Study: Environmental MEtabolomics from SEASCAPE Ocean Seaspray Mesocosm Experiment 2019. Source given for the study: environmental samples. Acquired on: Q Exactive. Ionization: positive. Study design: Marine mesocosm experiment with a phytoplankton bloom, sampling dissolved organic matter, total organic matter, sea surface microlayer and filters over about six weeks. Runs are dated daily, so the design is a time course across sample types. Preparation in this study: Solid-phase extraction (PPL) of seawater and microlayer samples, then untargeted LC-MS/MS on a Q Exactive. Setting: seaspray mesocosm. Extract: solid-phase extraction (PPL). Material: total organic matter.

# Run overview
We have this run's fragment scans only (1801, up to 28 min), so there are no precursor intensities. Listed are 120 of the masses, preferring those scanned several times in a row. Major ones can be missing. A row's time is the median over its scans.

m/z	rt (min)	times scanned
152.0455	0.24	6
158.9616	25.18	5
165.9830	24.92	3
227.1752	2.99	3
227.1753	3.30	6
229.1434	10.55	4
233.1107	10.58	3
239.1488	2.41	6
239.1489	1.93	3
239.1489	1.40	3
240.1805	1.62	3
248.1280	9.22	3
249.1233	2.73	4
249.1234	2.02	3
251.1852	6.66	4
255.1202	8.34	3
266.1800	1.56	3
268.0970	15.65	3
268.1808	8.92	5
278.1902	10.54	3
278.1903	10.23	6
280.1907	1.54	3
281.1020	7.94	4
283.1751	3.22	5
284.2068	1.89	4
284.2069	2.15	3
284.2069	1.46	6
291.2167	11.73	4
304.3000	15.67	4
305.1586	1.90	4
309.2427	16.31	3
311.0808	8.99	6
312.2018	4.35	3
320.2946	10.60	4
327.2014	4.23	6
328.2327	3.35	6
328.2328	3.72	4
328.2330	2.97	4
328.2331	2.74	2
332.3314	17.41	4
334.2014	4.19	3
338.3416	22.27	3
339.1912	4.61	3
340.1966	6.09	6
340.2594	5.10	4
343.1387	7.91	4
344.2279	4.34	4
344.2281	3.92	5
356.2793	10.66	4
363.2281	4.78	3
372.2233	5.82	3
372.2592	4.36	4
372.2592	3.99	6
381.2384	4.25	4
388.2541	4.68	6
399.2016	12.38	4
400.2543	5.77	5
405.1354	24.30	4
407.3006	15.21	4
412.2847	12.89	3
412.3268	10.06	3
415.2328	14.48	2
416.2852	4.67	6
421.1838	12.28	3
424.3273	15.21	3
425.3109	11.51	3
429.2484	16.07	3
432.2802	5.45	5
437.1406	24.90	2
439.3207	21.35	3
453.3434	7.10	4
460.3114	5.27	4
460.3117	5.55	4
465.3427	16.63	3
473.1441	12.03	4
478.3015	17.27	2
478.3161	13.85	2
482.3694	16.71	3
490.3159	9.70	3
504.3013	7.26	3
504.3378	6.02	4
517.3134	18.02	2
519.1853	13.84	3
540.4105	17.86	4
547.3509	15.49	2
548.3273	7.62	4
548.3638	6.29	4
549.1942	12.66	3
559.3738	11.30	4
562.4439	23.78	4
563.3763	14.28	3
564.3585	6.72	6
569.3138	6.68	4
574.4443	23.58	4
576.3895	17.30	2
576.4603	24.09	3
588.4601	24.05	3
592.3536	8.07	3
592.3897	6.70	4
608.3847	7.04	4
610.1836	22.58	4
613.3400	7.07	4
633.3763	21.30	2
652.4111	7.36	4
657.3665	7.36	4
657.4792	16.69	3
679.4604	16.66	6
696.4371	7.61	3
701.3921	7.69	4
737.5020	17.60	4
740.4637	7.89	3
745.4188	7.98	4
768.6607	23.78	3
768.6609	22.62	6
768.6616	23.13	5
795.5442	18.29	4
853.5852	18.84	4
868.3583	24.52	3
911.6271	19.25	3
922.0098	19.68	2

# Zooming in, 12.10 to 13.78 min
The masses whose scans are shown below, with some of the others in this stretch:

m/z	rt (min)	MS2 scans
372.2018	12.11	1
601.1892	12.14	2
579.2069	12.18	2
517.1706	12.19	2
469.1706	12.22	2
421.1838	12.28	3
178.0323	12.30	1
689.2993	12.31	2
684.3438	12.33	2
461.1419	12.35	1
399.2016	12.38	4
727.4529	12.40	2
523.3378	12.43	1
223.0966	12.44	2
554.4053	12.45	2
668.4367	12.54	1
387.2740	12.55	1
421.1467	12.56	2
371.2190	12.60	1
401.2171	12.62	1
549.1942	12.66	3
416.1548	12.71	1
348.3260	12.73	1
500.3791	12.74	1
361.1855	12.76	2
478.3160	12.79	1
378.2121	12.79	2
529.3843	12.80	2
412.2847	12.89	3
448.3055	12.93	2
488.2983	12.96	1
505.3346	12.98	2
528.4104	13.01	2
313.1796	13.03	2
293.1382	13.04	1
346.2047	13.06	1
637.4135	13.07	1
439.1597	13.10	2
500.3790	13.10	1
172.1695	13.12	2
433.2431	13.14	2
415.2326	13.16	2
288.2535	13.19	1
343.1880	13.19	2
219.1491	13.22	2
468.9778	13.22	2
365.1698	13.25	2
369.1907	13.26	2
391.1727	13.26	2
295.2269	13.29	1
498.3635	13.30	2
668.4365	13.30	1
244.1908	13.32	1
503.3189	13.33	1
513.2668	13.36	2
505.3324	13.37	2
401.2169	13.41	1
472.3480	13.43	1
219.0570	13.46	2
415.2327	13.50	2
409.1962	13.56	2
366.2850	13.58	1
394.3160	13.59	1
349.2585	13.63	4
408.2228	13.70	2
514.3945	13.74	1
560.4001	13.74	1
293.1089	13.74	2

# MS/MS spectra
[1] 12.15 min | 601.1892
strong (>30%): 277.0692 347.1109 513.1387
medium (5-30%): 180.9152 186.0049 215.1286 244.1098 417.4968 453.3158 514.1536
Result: Likely formula C28H34O13 ([M+Na]+, ion C28H34NaO13+). This scan alone may not settle the call. (p = 0.90).
Peaks:
215.1286 = C11H19O4+
244.1098 = C15H16O3+•
277.0692 = C12H14NaO6+
347.1109 = C16H20NaO7+
513.1387 = C26H25O11+
Possible structures for C28H34O13 [M+Na]+ (probability):
O=C(OCCOCCO)c1ccccc1C(=O)OCCOCCOC(=O)c1ccccc1C(=O)OCCOCCO 0.20
O=C(OCCOCCO)c1ccc(C(=O)OCCOCCOC(=O)c2ccc(C(=O)OCCOCCO)cc2)cc1 (in silico) 0.12
O=C(OCCOCCO)c1cccc(C(=O)OCCOCCOC(=O)c2cccc(C(=O)OCCOCCO)c2)c1 (in silico) 0.03
not listed 0.65

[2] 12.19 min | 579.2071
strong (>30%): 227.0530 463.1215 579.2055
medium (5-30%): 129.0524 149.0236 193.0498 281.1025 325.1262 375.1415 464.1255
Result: Elutes with scan 1, and together they fit one molecule, C28H34O13, as [M+Na]+ there and [M+H]+ here. Without that clue: Ion formula probably C26H36NaO13+. This scan alone may not settle the call. (p = 0.68).
Peaks:
129.0524 = C4H10NaO3+
149.0236 = C8H5O3+
193.0498 = C10H9O4+
227.0530 = C8H12NaO6+
281.1025 = C14H17O6+
325.1262 = C14H22NaO7+
375.1415 = C18H24NaO7+
463.1215 = C20H24NaO11+
579.2055 = precursor

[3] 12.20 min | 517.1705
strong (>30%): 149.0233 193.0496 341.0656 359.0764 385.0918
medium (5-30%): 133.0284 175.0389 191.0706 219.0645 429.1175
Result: The ion is C26H29O11+. (p = 0.95).
Peaks:
133.0284 = C8H5O2+
149.0233 = C8H5O3+
175.0389 = C10H7O3+
191.0706 = C11H11O3+
193.0496 = C10H9O4+
219.0645 = C12H11O4+
341.0656 = C18H13O7+
359.0764 = C18H15O8+
385.0918 = C20H17O8+
429.1175 = C22H21O9+ (loss of C4H8O2)

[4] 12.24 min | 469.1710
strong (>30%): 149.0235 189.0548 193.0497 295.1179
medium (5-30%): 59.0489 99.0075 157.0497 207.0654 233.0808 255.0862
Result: Likely formula C22H28O11 ([M+H]+, ion C22H29O11+). (p = 0.85).
Peaks:
59.0489 = C3H7O+
99.0075 = C4H3O3+
149.0235 = C8H5O3+
157.0497 = C7H9O4+
189.0548 = C11H9O3+
193.0497 = C10H9O4+
207.0654 = C11H11O4+
233.0808 = C13H13O4+
255.0862 = C12H15O6+
295.1179 = C15H19O6+

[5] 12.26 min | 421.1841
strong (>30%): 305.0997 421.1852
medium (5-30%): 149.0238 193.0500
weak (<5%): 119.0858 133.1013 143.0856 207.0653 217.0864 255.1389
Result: Ion formula probably C20H30NaO8+. This scan alone may not settle the call. (p = 0.88).
Peaks:
119.0858 = C9H11+
133.1013 = C10H13+
143.0856 = C11H11+
149.0238 = C8H5O3+
193.0500 = C10H9O4+
207.0653 = C11H11O4+
217.0864 = C13H13O3+
305.0997 = C14H18NaO6+
421.1852 = precursor

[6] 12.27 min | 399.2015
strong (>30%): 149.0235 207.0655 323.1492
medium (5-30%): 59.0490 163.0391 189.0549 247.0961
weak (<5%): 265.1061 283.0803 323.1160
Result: Likely formula C20H30O8 ([M+H]+, ion C20H31O8+). (p = 0.94). Class: Benzene and substituted derivatives.
Peaks:
59.0490 = C3H7O+
149.0235 = C8H5O3+
163.0391 = C9H7O3+
189.0549 = C11H9O3+
207.0655 = C11H11O4+
265.1061 = C14H17O5+
323.1492 = C17H23O6+ (loss of C3H8O2)
Possible structures for C20H30O8 [M+H]+ (probability):
bis[2-(2-hydroxypropoxy)propyl] benzene-1,4-dicarboxylate, CC(O)COC(C)COC(=O)c1ccc(C(=O)OCC(C)OCC(C)O)cc1 0.21
CC(O)COCC(C)OC(=O)c1ccc(C(=O)OC(C)COCC(C)O)cc1 0.08
bis[3-(3-hydroxypropoxy)propyl] benzene-1,4-dicarboxylate, O=C(OCCCOCCCO)c1ccc(C(=O)OCCCOCCCO)cc1 0.06
bis[3-(3-hydroxypropoxy)propyl] benzene-1,3-dicarboxylate, O=C(OCCCOCCCO)c1cccc(C(=O)OCCCOCCCO)c1 0.05
not listed 0.60

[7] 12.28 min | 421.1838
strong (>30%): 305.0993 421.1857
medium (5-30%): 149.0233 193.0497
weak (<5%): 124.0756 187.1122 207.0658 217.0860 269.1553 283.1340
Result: By mass alone: 124.0756 C7H10NO+.

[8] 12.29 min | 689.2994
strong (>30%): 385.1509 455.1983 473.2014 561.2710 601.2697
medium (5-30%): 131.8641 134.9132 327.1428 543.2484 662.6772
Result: The ion is C30H50NaO16+. This ion alone may not settle the call.

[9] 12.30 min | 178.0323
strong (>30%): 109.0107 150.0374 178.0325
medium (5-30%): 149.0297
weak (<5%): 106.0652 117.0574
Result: Likely formula C9H7NOS ([M+H]+, ion C9H8NOS+). (p = 0.92).
Peaks:
109.0107 = C6H5S+ (loss of C3H3NO)
149.0297 = C8H7NS+•
150.0374 = C8H8NS+ (loss of CO)
178.0325 = precursor
Possible structures for C9H7NOS [M+H]+ (probability):
2-methyl-1,3-benzothiazole-5-carbaldehyde, Cc1nc2cc(C=O)ccc2s1 0.18
2-methyl-1,3-benzothiazole-6-carbaldehyde, Cc1nc2ccc(C=O)cc2s1 0.08
2-methyl-1,3-benzothiazole-7-carbaldehyde, Cc1nc2cccc(C=O)c2s1 0.03
not listed 0.71

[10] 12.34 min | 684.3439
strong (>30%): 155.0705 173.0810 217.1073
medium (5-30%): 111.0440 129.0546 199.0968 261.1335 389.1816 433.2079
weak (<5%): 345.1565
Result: Likely formula C30H50O16 ([M+NH4]+, ion C30H54NO16+). (p = 0.94).
Peaks:
111.0440 = C6H7O2+
129.0546 = C6H9O3+
155.0705 = C8H11O3+
173.0810 = C8H13O4+
199.0968 = C10H15O4+
217.1073 = C10H17O5+
261.1335 = C12H21O6+
389.1816 = C18H29O9+
433.2079 = C20H33O10+

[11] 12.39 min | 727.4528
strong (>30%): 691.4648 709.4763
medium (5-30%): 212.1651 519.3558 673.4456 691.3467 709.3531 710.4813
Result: Ion formula probably C41H63N2O9+. This scan alone may not settle the call.

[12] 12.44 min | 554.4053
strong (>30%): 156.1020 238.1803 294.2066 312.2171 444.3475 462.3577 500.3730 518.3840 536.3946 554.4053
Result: The ion is C31H56NO7+. (p = 0.91).
Peaks:
156.1020 = C8H14NO2+
238.1803 = C14H24NO2+
294.2066 = C17H28NO3+
312.2171 = C17H30NO4+
444.3475 = C28H46NO3+
462.3577 = C28H48NO4+ (loss of C3H8O3)
500.3730 = C31H50NO4+ (loss of 3 H2O)
518.3840 = C31H52NO5+ (loss of 2 H2O)
536.3946 = C31H54NO6+ (loss of H2O)
554.4053 = precursor

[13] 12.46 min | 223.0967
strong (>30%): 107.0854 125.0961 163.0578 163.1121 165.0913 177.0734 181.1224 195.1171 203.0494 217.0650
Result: Likely formula C12H14O4 ([M+H]+, ion C12H15O4+).

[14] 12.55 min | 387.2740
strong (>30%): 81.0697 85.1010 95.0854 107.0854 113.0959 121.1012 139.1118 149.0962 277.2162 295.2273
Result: The ion is C21H39O6+. (p = 0.97).
Peaks:
81.0697 = C6H9+
85.1010 = C6H13+
95.0854 = C7H11+
107.0854 = C8H11+
113.0959 = C7H13O+
121.1012 = C9H13+
139.1118 = C9H15O+
149.0962 = C10H13O+
277.2162 = C18H29O2+
295.2273 = C18H31O3+ (loss of C3H8O3)

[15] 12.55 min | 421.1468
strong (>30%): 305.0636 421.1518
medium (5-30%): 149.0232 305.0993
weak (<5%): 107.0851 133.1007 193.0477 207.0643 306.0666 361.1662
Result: No annotation.

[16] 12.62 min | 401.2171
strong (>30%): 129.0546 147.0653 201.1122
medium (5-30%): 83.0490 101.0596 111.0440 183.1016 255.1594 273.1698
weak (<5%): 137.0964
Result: The ion is C20H33O8+. (p = 1.00).
Peaks:
83.0490 = C5H7O+
101.0596 = C5H9O2+
111.0440 = C6H7O2+
129.0546 = C6H9O3+
147.0653 = C6H11O4+
183.1016 = C10H15O3+
201.1122 = C10H17O4+
255.1594 = C14H23O4+
273.1698 = C14H25O5+

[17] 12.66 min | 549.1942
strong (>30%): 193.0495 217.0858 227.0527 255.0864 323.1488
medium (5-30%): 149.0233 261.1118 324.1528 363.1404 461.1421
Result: Likely formula C25H34O12 ([M+Na]+, ion C25H34NaO12+). (p = 0.92).
Peaks:
149.0233 = C8H5O3+
193.0495 = C10H9O4+
217.0858 = C13H13O3+
227.0527 = C8H12NaO6+
255.0864 = C12H15O6+
261.1118 = C15H17O4+
323.1488 = C17H23O6+
363.1404 = C17H24NaO7+
461.1421 = C21H26NaO10+ (loss of C4H8O2)

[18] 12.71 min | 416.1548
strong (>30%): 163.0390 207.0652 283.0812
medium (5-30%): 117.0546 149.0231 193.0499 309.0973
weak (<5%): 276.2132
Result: Likely formula C18H22O10 ([M+NH4]+, ion C18H26NO10+). (p = 0.99).
Peaks:
117.0546 = C5H9O3+
149.0231 = C8H5O3+
163.0390 = C9H7O3+
193.0499 = C10H9O4+
207.0652 = C11H11O4+
283.0812 = C13H15O7+
309.0973 = C15H17O7+

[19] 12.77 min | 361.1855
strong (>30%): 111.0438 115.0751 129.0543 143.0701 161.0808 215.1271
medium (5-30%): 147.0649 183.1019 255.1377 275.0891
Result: Likely formula C17H28O8 ([M+H]+, ion C17H29O8+). (p = 0.79).
Peaks:
111.0438 = C6H7O2+
115.0751 = C6H11O2+
129.0543 = C6H9O3+
143.0701 = C7H11O3+
147.0649 = C6H11O4+
161.0808 = C7H13O4+
183.1019 = C10H15O3+
215.1271 = C11H19O4+

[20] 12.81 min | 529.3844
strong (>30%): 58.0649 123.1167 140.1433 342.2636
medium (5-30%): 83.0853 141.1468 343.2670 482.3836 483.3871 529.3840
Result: Likely formula C28H52N2O7 ([M+H]+, ion C28H53N2O7+). (p = 0.86).
Peaks:
58.0649 = C3H8N+
83.0853 = C6H11+
123.1167 = C9H15+
140.1433 = C9H18N+
342.2636 = C19H36NO4+
529.3840 = precursor

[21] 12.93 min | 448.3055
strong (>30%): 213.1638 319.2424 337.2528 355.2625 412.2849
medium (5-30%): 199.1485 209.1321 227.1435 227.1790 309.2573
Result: The ion is C26H42NO5+. (p = 1.00).
Peaks:
199.1485 = C15H19+
209.1321 = C16H17+
213.1638 = C16H21+
227.1435 = C16H19O+
227.1790 = C17H23+
309.2573 = C23H33+
319.2424 = C24H31+
337.2528 = C24H33O+
355.2625 = C24H35O2+ (loss of C2H7NO3)
412.2849 = C26H38NO3+ (loss of 2 H2O)

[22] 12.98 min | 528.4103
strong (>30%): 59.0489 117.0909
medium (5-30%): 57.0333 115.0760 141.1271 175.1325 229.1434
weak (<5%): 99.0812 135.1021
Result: Likely formula C26H54O9 ([M+NH4]+, ion C26H58NO9+). (p = 0.92).
Peaks:
57.0333 = C3H5O+
59.0489 = C3H7O+
99.0812 = C6H11O+
115.0760 = C6H11O2+
117.0909 = C6H13O2+
135.1021 = C6H15O3+
141.1271 = C9H17O+
175.1325 = C9H19O3+
229.1434 = C12H21O4+
Possible structures for C26H54O9 [M+NH4]+ (probability):
CCOC(C)COC(C)COC(C)COC(C)COC(C)COC(C)COC(C)COC(C)CO 0.43
CCOCC(C)OCC(C)OCC(C)OCC(C)OCC(C)OCC(C)OCC(C)OCC(C)O 0.24
not listed 0.33

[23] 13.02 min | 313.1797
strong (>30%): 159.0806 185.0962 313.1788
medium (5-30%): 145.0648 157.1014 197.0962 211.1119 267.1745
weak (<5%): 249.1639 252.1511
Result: The ion is C20H25O3+. (p = 1.00).
Peaks:
145.0648 = C10H9O+
157.1014 = C12H13+
159.0806 = C11H11O+
185.0962 = C13H13O+
197.0962 = C14H13O+
211.1119 = C15H15O+
249.1639 = C19H21+ (loss of CH2O2 + H2O)
267.1745 = C19H23O+ (loss of CH2O2)
313.1788 = precursor

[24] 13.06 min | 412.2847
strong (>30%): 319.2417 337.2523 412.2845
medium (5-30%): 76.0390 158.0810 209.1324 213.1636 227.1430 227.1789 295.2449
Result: The ion is C26H38NO3+. (p = 0.99).
Peaks:
76.0390 = C2H6NO2+
158.0810 = C7H12NO3+
209.1324 = C16H17+
213.1636 = C16H21+
227.1430 = C16H19O+
227.1789 = C17H23+
319.2417 = C24H31+ (loss of C2H7NO3)
337.2523 = C24H33O+ (loss of C2H5NO2)
412.2845 = precursor

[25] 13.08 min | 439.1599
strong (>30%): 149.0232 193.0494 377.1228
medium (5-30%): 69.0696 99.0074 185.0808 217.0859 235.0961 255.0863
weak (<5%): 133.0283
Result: The ion is C21H27O10+. (p = 0.97).
Peaks:
69.0696 = C5H9+
99.0074 = C4H3O3+
133.0283 = C8H5O2+
149.0232 = C8H5O3+
185.0808 = C9H13O4+
193.0494 = C10H9O4+
217.0859 = C13H13O3+
235.0961 = C13H15O4+
255.0863 = C12H15O6+
377.1228 = C19H21O8+ (loss of C2H6O2)

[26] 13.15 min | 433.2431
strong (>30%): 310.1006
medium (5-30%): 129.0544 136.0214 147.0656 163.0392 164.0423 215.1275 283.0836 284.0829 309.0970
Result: Ion formula probably C21H37O9+. This scan alone may not settle the call.

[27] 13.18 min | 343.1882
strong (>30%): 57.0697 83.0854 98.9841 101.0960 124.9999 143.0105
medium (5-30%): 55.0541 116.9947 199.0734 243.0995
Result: Likely formula C14H31O7P ([M+H]+, ion C14H32O7P+). (p = 0.97).
Peaks:
55.0541 = C4H7+
57.0697 = C4H9+
83.0854 = C6H11+
98.9841 = H4O4P+
101.0960 = C6H13O+
124.9999 = C2H6O4P+
143.0105 = C2H8O5P+
199.0734 = C6H16O5P+
243.0995 = C8H20O6P+

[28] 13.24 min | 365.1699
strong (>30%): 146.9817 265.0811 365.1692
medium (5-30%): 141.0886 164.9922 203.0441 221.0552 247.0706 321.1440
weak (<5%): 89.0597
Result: Elutes with scan 27, and together they fit one molecule, C14H31O7P, as [M+H]+ there and [M+Na]+ here. [M+Na]+ of C14H31O7P, probably bis(2-butoxyethyl) 2-hydroxyethyl phosphate, CCCCOCCOP(=O)(OCCO)OCCOCCCC. (p = 0.73).
Peaks:
141.0886 = C6H14NaO2+
146.9817 = C2H5NaO4P+
164.9922 = C2H7NaO5P+
203.0441 = C6H13NaO4P+
221.0552 = C6H15NaO5P+
247.0706 = C8H17NaO5P+
265.0811 = C8H19NaO6P+
321.1440 = C12H27NaO6P+ (loss of C2H4O)
365.1692 = precursor
Possible structures for C14H31O7P [M+Na]+ (probability):
bis(2-butoxyethyl) 2-hydroxyethyl phosphate, CCCCOCCOP(=O)(OCCO)OCCOCCCC 0.73
not listed 0.27

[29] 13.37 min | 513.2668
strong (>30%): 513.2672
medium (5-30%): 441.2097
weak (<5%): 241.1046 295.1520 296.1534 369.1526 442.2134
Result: Likely formula C24H42O10 ([M+Na]+, ion C24H42NaO10+). (p = 0.98).
Peaks:
241.1046 = C10H18NaO5+
295.1520 = C14H24NaO5+
369.1526 = C16H26NaO8+
441.2097 = C20H34NaO9+ (loss of C4H8O)
513.2672 = precursor
Possible structures for C24H42O10 [M+Na]+ (probability):
O=C(CCCCC(=O)OCCCCOC(=O)CCCCC(=O)OCCCCO)OCCCCO 0.14
not listed 0.86

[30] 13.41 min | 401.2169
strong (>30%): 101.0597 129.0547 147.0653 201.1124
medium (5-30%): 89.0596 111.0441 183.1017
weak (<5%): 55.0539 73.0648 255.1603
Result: The ion is C20H33O8+. (p = 1.00). Class: Carboxylic acids and derivatives.
Peaks:
55.0539 = C4H7+
89.0596 = C4H9O2+
101.0597 = C5H9O2+
111.0441 = C6H7O2+
129.0547 = C6H9O3+
147.0653 = C6H11O4+
183.1017 = C10H15O3+
201.1124 = C10H17O4+

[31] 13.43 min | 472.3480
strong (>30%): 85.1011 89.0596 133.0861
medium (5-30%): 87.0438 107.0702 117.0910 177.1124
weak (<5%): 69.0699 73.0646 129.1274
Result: [M+NH4]+ of C22H46O9; best candidate, uncertain: CCCCCCOCCOCCOCCOCCOCCOCCOCCOCCO. (p = 0.59).
Peaks:
69.0699 = C5H9+
73.0646 = C4H9O+
85.1011 = C6H13+
87.0438 = C4H7O2+
89.0596 = C4H9O2+
107.0702 = C4H11O3+
117.0910 = C6H13O2+
129.1274 = C8H17O+
133.0861 = C6H13O3+
177.1124 = C8H17O4+
Possible structures for C22H46O9 [M+NH4]+ (probability):
CCCCCCOCCOCCOCCOCCOCCOCCOCCOCCO 0.59
CCC(C)CCOCCOCCOCCOCCOCCOCCOCCOCCO 0.08
not listed 0.33

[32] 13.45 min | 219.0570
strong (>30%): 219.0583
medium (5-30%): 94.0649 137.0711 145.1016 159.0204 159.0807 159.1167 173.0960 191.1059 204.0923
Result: The ion is C12H12O2P+. This scan alone may not settle the call.

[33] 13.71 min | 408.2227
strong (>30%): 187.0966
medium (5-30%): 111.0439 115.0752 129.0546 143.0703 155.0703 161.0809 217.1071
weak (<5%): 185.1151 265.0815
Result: Likely formula C18H30O9 ([M+NH4]+, ion C18H34NO9+). (p = 0.99).
Peaks:
111.0439 = C6H7O2+
115.0752 = C6H11O2+
129.0546 = C6H9O3+
143.0703 = C7H11O3+
155.0703 = C8H11O3+
161.0809 = C7H13O4+
187.0966 = C9H15O4+
217.1071 = C10H17O5+
Possible structures for C18H30O9 [M+NH4]+ (probability):
COC(=O)CCCCC(=O)OCCOCCOC(=O)CCCCC(=O)OC (in silico) 0.16
CCCC(C(=O)OC)C(=O)OCCOCCOC(=O)C(CCC)C(=O)OC 0.05
COC(=O)C(C(=O)OCCOCCOC(=O)C(C(=O)OC)C(C)C)C(C)C 0.05
not listed 0.74

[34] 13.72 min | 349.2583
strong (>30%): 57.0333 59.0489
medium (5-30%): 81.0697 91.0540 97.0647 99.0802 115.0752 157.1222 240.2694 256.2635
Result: The ion is C18H37O6+. (p = 0.99).
Peaks:
57.0333 = C3H5O+
59.0489 = C3H7O+
81.0697 = C6H9+
91.0540 = C7H7+
97.0647 = C6H9O+
99.0802 = C6H11O+
115.0752 = C6H11O2+
157.1222 = C9H17O2+
Possible structures for C18H36O6 [M+H]+ (probability):
C=CCOCC(C)OCC(C)OCC(C)OCC(C)OCC(C)O 0.06
C=CCOC(C)COC(C)COC(C)COC(C)COC(C)CO 0.06
not listed 0.88

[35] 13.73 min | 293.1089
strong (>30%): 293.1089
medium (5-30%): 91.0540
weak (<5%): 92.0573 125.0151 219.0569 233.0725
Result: C19H17OP, seen as [M+H]+; assigned to Benzyldiphenylphosphine oxide, O=P(Cc1ccccc1)(c1ccccc1)c1ccccc1.

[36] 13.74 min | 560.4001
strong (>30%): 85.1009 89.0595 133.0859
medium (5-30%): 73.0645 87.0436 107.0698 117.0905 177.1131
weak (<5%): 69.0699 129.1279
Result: [M+NH4]+ of C26H54O11; best candidate, uncertain: CCCCCCOCCOCCOCCOCCOCCOCCOCCOCCOCCOCCO. (p = 0.52). Class: Organooxygen compounds.
Peaks:
69.0699 = C5H9+
73.0645 = C4H9O+
85.1009 = C6H13+
87.0436 = C4H7O2+
89.0595 = C4H9O2+
107.0698 = C4H11O3+
117.0905 = C6H13O2+
133.0859 = C6H13O3+
Possible structures for C26H54O11 [M+NH4]+ (probability):
CCCCCCOCCOCCOCCOCCOCCOCCOCCOCCOCCOCCO 0.52
CCC(C)CCOCCOCCOCCOCCOCCOCCOCCOCCOCCOCCO (in silico) 0.03
not listed 0.45

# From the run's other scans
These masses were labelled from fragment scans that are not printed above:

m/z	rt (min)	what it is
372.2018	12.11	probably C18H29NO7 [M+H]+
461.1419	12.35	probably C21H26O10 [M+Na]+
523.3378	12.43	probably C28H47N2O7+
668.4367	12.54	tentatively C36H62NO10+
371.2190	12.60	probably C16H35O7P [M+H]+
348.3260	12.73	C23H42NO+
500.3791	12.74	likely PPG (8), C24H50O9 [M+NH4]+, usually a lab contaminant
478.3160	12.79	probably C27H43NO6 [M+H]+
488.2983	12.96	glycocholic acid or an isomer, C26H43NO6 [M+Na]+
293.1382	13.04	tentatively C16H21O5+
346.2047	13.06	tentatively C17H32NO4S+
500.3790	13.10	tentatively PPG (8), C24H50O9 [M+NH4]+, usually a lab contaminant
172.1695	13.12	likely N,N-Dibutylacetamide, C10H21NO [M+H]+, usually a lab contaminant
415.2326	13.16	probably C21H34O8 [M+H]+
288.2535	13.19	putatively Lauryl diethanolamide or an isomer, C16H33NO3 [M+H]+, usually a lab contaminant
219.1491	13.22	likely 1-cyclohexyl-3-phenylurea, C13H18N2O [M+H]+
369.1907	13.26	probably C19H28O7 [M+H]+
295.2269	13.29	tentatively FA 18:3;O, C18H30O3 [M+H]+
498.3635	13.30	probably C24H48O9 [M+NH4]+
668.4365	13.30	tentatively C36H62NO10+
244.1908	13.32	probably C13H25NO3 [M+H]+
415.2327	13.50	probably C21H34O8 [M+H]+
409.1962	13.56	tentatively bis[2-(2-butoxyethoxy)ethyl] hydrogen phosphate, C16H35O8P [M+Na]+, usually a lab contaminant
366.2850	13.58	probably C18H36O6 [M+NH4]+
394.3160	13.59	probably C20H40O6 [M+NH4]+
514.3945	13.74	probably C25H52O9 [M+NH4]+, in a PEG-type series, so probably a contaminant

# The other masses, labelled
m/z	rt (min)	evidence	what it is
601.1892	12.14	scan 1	probably C28H34O13 [M+Na]+
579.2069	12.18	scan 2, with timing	tentatively C26H36NaO13+, though it may just be [M+H]+ of the molecule that gives 601.1892 (C28H34O13)
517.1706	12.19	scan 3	C26H29O11+
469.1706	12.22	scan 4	probably C22H28O11 [M+H]+
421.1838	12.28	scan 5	tentatively C20H30NaO8+
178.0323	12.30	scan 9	probably C9H7NOS [M+H]+
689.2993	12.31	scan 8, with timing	probably [M+Na]+ of the molecule that gives 684.3438 (C30H50O16)
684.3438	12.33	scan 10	probably C30H50O16 [M+NH4]+
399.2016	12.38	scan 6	probably C20H30O8 [M+H]+
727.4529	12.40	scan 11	tentatively C41H63N2O9+
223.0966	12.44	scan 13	probably C12H14O4 [M+H]+
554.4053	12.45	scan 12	C31H56NO7+
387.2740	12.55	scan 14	C21H39O6+
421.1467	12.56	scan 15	unknown
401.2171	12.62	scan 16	C20H33O8+
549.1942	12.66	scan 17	probably C25H34O12 [M+Na]+
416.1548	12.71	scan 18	probably C18H22O10 [M+NH4]+
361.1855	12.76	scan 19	probably C17H28O8 [M+H]+
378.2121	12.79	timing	probably [M+NH4]+ of the molecule that gives 361.1855 (C17H28O8)
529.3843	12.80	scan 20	probably C28H52N2O7 [M+H]+
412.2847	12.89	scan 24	C26H38NO3+
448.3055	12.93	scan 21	C26H42NO5+
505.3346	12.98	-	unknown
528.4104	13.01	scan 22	probably C26H54O9 [M+NH4]+
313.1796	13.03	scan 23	C20H25O3+
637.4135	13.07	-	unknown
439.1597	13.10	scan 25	C21H27O10+
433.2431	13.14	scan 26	tentatively C21H37O9+
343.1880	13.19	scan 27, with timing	probably [M+H]+ of the molecule that gives 365.1698 (likely bis(2-butoxyethyl) 2-hydroxyethyl phosphate), usually a lab contaminant
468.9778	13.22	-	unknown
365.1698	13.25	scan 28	likely bis(2-butoxyethyl) 2-hydroxyethyl phosphate, C14H31O7P [M+Na]+, usually a lab contaminant
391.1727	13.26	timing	probably [M+Na]+ of the molecule that gives 369.1907 (C19H28O7)
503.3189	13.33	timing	probably [M+Na]+ of the molecule that gives 498.3635 (C24H48O9)
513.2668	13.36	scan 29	probably C24H42O10 [M+Na]+
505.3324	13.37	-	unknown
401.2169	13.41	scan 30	C20H33O8+
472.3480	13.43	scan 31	tentatively CCCCCCOCCOCCOCCOCCOCCOCCOCCOCCO, C22H46O9 [M+NH4]+, usually a lab contaminant
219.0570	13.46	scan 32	probably C12H12O2P+
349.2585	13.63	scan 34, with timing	probably [M+H]+ of the molecule that gives 366.2850 (C18H36O6)
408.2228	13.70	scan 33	probably C18H30O9 [M+NH4]+
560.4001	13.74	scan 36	tentatively CCCCCCOCCOCCOCCOCCOCCOCCOCCOCCOCCOCCO, C26H54O11 [M+NH4]+, usually a lab contaminant
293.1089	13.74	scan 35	likely Benzyldiphenylphosphine oxide, C19H17OP [M+H]+, usually a lab contaminant

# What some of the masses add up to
- At 12.33 min, 2 masses probably come from one molecule, C30H50O16: 684.3438 [M+NH4]+ and 689.2993 [M+Na]+.
- At 12.76 min, 2 masses probably come from one molecule, C17H28O8: 361.1855 [M+H]+ and 378.2121 [M+NH4]+.
- At 13.25 min, 2 masses probably come from one molecule, likely bis(2-butoxyethyl) 2-hydroxyethyl phosphate (C14H31O7P), usually a lab contaminant: 365.1698 [M+Na]+ and 343.1880 [M+H]+.
- At 13.26 min, 2 masses probably come from one molecule, C19H28O7: 369.1907 [M+H]+ and 391.1727 [M+Na]+.
- At 13.30 min, 2 masses probably come from one molecule, C24H48O9: 498.3635 [M+NH4]+ and 503.3189 [M+Na]+.
- At 13.58 min, 2 masses probably come from one molecule, C18H36O6: 366.2850 [M+NH4]+ and 349.2585 [M+H]+.